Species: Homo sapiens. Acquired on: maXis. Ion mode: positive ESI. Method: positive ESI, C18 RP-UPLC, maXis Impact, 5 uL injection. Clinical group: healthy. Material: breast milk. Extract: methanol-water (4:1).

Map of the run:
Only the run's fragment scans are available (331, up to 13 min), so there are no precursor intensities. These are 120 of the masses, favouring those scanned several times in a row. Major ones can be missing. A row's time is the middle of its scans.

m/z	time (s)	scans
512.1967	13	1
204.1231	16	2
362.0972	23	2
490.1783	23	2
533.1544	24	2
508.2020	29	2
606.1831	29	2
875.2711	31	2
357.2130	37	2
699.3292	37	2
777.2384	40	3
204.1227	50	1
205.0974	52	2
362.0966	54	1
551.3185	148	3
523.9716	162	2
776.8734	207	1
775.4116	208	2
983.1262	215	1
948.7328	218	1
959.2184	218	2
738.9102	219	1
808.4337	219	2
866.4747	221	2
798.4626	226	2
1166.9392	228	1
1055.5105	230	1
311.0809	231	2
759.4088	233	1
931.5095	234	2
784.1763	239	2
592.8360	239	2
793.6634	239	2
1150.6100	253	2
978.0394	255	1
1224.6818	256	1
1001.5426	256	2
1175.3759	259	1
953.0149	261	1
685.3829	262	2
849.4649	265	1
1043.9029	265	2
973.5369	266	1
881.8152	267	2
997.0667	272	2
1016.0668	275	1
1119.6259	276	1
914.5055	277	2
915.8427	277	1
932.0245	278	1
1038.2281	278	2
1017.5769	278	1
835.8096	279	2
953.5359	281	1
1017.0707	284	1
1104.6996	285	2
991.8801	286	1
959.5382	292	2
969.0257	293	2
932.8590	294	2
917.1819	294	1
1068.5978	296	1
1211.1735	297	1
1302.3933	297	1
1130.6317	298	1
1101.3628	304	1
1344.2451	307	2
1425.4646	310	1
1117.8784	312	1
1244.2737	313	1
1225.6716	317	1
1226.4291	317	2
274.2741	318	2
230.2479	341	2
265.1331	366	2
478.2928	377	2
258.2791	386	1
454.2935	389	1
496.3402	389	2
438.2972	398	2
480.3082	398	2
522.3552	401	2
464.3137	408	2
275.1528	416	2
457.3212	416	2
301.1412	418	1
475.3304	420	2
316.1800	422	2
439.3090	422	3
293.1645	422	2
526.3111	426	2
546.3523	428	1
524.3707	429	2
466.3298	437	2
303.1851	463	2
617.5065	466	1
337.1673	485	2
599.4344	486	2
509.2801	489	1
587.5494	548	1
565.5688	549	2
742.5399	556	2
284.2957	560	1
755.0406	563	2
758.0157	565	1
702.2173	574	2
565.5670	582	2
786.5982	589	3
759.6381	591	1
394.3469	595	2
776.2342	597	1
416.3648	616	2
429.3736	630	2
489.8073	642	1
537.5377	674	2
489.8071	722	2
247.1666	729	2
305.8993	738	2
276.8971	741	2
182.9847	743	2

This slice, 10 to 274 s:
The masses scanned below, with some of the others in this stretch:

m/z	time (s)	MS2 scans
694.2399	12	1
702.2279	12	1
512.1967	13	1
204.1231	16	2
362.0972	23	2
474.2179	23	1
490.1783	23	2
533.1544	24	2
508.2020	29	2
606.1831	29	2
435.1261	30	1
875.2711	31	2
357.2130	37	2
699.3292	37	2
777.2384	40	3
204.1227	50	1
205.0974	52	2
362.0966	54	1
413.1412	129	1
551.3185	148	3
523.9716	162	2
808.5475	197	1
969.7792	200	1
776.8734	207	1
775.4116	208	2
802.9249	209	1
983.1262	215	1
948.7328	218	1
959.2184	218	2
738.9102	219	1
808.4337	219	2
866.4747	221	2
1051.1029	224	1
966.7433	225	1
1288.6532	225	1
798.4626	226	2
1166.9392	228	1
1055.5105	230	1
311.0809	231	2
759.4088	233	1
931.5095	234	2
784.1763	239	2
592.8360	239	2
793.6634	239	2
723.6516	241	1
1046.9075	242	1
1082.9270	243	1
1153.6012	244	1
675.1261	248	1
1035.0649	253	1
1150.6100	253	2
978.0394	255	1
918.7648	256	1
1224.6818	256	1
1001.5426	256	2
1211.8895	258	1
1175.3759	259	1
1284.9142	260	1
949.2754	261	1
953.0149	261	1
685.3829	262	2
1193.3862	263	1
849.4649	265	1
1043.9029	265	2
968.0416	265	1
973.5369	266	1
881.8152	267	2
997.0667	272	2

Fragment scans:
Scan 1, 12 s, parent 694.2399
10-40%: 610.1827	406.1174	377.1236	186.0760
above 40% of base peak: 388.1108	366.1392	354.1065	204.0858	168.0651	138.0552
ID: Ion formula probably C25H44NO21+. Estimated probability 0.51.
Candidates for C25H43NO21 [M+H]+, with the chance of each:
CC(=O)NC1C(OC2C(O)C(CO)OC(OC3C(O)OC(O)C(O)C3O)C2O)OC(CO)C(O)C1OC1OC(CO)C(O)C(O)C1O, p=16%
not listed, p=84%

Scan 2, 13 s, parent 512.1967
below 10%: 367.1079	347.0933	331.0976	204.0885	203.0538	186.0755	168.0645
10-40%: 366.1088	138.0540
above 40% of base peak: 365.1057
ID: Ion formula C20H34NO14+; adduct and structure open. This scan alone may not settle the call.

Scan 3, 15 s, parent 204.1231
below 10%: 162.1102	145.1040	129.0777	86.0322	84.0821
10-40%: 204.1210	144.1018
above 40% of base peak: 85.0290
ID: Ion formula C9H18NO4+; adduct and structure open. Estimated probability 1.00.

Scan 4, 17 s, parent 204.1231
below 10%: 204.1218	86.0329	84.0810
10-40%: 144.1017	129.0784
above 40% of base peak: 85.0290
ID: Ion formula C9H18NO4+; adduct and structure open. Estimated probability 1.00.

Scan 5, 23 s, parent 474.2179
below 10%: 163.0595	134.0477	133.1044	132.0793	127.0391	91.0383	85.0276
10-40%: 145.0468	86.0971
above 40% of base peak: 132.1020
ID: Ion formula probably C18H36NO13+. Another ion of the same compound would help confirm this. Estimated probability 0.76.

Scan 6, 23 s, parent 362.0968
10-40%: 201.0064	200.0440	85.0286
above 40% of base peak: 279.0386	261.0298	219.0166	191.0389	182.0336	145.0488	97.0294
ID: Precursor loses C6H10O5 to 200.0440, C6H12O6 to 182.0336. Low-mass fragments fit 97.0294 C5H5O2+, 85.0286 C4H5O2+.

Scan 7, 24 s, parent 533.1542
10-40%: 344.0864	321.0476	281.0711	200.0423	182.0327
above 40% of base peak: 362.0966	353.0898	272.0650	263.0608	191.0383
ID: Precursor loses C6H12O6 to 353.0898. Ranked ion formulas (unconfirmed): C20H29N4O11S+, score 0.15.

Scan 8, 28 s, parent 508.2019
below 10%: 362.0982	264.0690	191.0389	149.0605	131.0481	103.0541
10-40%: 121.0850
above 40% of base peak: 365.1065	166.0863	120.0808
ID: Low-mass fragments fit 120.0808 C8H10N+, 103.0541 C8H7+.

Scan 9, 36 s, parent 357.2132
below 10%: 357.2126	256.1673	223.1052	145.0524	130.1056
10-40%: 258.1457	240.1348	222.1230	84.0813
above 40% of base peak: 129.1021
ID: Ion formula C16H29N4O5+; adduct and structure open. Estimated probability 0.97.

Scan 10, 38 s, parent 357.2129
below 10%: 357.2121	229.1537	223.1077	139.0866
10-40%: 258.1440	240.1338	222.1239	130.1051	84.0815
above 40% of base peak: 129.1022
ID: Ion formula C16H29N4O5+; adduct and structure open. Estimated probability 0.97.

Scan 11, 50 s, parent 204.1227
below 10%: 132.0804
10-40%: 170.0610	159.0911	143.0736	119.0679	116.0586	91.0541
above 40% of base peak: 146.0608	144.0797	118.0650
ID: Ion formula probably C9H18NO4+. This spectrum alone may not be enough to confirm it. Much of the strong signal is not assigned to this ion.

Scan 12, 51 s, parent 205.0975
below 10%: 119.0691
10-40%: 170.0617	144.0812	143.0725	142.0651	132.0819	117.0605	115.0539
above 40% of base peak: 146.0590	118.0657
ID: Precursor loses H2O + NH3 to 170.0617. Ion C11H13N2O2+, likely [M+H]+ of C11H12N2O2; structure open. This scan alone may not settle the call. Estimated probability 0.92.

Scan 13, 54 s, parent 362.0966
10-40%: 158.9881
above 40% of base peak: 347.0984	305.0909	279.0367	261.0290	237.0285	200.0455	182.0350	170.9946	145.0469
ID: Precursor loses C6H10O5 to 200.0455.

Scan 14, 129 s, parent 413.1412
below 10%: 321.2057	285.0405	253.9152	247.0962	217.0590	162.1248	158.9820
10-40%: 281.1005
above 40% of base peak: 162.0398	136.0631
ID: Precursor loses C5H8O4 to 281.1005. [M+H]+ of C15H20N6O8; best candidate, uncertain: N6-Threonylcarbamoyladenosine, CC(O)C(NC(=O)Nc1ncnc2c1ncn2C1OC(CO)C(O)C1O)C(=O)O. Estimated probability 0.70. Class: Purine nucleosides.
Candidates for C15H20N6O8 [M+H]+, with the chance of each:
N6-Threonylcarbamoyladenosine, CC(O)C(NC(=O)Nc1ncnc2c1ncn2C1OC(CO)C(O)C1O)C(=O)O, p=70%
not listed, p=30%

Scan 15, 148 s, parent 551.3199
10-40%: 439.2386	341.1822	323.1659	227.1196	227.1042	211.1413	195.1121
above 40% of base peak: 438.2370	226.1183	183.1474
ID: Ion C26H43N6O7+, likely [M+H]+ of C26H42N6O7; structure open. Estimated probability 0.97. Class: Polypeptides.
Candidates for C26H42N6O7 [M+H]+, with the chance of each:
CCC(C)C(N)C(=O)N1CCCC1C(=O)N1CCCC1C(=O)NC(CCC(N)=O)C(=O)N1CCCC1C(=O)O (in silico), p=8%
CC(C)CC(N)C(=O)N1CCCC1C(=O)N1CCCC1C(=O)NC(CCC(N)=O)C(=O)N1CCCC1C(=O)O (in silico), p=4%
not listed, p=88%

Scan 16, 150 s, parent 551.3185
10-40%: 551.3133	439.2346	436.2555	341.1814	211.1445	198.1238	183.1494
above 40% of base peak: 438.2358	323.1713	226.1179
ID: Ion C26H43N6O7+, likely [M+H]+ of C26H42N6O7; structure open. Estimated probability 0.98. Class: Polypeptides.
Candidates for C26H42N6O7 [M+H]+, with the chance of each:
CCC(C)C(N)C(=O)N1CCCC1C(=O)N1CCCC1C(=O)NC(CCC(N)=O)C(=O)N1CCCC1C(=O)O (in silico), p=8%
CC(C)CC(N)C(=O)N1CCCC1C(=O)N1CCCC1C(=O)NC(CCC(N)=O)C(=O)N1CCCC1C(=O)O (in silico), p=4%
not listed, p=88%

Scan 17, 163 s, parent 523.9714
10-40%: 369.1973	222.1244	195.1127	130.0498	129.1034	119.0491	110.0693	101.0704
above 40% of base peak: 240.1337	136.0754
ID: Low-mass fragments fit 130.0498 C5H8NO3+, 101.0704 C4H9N2O+.

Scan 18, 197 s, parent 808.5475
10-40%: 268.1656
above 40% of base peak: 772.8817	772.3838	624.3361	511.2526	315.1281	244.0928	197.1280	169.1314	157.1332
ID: Unknown.

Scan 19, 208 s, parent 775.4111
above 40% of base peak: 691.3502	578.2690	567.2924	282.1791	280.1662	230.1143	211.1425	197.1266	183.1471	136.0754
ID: Unknown.

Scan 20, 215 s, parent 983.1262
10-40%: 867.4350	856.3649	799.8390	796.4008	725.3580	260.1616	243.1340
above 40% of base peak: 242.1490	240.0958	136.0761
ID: Low-mass fragments fit 136.0761 C8H10NO+.

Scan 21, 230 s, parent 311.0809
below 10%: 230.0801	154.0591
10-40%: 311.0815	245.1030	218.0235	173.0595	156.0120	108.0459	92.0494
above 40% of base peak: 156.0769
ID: Likely Sulfadimethoxine, COc1cc(NS(=O)(=O)c2ccc(N)cc2)nc(OC)n1 (C12H14N4O4S, [M+H]+). Estimated probability 0.78. Class: Benzene and substituted derivatives.
Candidates for C12H14N4O4S [M+H]+, with the chance of each:
Sulfadimethoxine, COc1cc(NS(=O)(=O)c2ccc(N)cc2)nc(OC)n1, p=78%
sulphamoprine, COc1cc(OC)nc(NS(=O)(=O)c2ccc(N)cc2)n1, p=9%
Sulfadoxine, COc1ncnc(NS(=O)(=O)c2ccc(N)cc2)c1OC, p=5%
not listed, p=8%

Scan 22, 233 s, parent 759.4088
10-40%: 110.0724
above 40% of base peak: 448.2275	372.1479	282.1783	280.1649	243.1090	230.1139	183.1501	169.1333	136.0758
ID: Low-mass fragments fit 136.0758 C8H10NO+.

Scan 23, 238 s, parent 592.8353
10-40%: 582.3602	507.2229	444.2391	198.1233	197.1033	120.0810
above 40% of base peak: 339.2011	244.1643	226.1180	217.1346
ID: Low-mass fragments fit 120.0810 C8H10N+.

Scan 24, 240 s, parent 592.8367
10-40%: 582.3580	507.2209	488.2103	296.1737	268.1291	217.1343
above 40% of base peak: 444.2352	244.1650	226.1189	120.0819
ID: Unassigned.

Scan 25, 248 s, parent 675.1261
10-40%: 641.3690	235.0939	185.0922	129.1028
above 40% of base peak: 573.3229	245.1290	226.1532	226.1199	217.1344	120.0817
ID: Low-mass fragments fit 129.1028 C6H13N2O+, 120.0817 C8H10N+.

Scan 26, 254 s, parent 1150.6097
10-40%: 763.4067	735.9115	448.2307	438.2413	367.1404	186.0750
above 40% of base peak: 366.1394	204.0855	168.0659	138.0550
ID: Low-mass fragments fit 168.0659 C8H10NO3+.

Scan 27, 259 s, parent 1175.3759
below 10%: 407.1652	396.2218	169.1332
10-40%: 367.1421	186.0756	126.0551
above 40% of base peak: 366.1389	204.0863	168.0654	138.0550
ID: Low-mass fragments fit 138.0550 C7H8NO2+, 126.0551 C6H8NO2+.

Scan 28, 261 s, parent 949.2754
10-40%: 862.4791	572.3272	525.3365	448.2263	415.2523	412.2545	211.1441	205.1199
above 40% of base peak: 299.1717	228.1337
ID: No confident match or formula.

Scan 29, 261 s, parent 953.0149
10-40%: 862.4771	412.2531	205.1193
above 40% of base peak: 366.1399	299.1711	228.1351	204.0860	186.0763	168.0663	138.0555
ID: Low-mass fragments fit 168.0663 C8H10NO3+, 138.0555 C7H8NO2+.

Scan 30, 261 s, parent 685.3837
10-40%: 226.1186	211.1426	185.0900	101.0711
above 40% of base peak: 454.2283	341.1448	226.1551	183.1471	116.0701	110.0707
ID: Low-mass fragments fit 116.0701 C5H10NO2+, 110.0707 C5H8N3+, 101.0711 C4H9N2O+.

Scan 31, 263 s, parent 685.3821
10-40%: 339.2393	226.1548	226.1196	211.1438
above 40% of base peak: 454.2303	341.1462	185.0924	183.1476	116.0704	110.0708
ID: Low-mass fragments fit 116.0704 C5H10NO2+, 110.0708 C5H8N3+.

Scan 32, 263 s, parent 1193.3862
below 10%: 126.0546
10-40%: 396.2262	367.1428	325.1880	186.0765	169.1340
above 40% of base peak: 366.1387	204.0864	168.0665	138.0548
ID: Low-mass fragments fit 169.1340 C9H17N2O+, 168.0665 C8H10NO3+.

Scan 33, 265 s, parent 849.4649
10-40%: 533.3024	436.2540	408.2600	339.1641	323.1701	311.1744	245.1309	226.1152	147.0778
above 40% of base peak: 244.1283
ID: Not annotated.

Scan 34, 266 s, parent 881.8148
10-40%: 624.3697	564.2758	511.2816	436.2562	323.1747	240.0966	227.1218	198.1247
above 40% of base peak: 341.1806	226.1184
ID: Unassigned.

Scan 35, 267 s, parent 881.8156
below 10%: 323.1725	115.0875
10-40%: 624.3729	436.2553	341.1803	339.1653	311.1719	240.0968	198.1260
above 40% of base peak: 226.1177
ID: Low-mass fragments fit 115.0875 C5H11N2O+.

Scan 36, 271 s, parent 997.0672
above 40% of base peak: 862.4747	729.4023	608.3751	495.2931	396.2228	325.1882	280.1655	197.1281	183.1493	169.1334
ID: No annotation.

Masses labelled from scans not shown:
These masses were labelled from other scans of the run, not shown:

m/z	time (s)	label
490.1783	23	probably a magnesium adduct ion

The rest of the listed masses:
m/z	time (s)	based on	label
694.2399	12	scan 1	tentatively C25H44NO21+
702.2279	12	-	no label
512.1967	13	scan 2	probably C20H34NO14+
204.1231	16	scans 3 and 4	C9H18NO4+
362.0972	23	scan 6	no label
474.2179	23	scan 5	tentatively C18H36NO13+
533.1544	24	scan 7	no label
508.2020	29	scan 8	no label
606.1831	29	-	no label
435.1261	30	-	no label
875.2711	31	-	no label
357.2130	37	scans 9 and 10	C16H29N4O5+
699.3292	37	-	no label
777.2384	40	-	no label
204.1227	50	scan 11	tentatively C9H18NO4+ (the spectrum may be mixed)
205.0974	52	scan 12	probably C11H12N2O2 [M+H]+
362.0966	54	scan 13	no label
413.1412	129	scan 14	tentatively N6-Threonylcarbamoyladenosine, C15H20N6O8 [M+H]+
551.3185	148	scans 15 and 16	probably C26H42N6O7 [M+H]+
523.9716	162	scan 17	no label
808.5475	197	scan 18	no label
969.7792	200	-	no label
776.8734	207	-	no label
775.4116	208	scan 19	no label
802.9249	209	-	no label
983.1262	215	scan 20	no label
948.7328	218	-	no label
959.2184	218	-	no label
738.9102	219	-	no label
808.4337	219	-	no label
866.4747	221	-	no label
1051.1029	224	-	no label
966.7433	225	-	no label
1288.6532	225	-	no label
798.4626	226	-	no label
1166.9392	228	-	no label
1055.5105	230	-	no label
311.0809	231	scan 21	likely Sulfadimethoxine, C12H14N4O4S [M+H]+, often an added standard
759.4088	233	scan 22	no label
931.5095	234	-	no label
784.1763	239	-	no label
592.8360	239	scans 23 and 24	no label
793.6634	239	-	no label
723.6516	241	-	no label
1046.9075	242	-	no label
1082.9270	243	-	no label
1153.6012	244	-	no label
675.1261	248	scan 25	no label
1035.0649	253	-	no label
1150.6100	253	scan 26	no label
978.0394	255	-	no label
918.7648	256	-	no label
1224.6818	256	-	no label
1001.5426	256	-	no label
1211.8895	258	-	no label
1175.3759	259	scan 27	no label
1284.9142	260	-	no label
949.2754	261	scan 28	no label
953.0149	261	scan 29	no label
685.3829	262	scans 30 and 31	no label
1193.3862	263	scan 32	no label
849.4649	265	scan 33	no label
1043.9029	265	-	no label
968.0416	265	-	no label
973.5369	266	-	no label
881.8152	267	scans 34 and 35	no label
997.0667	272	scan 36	no label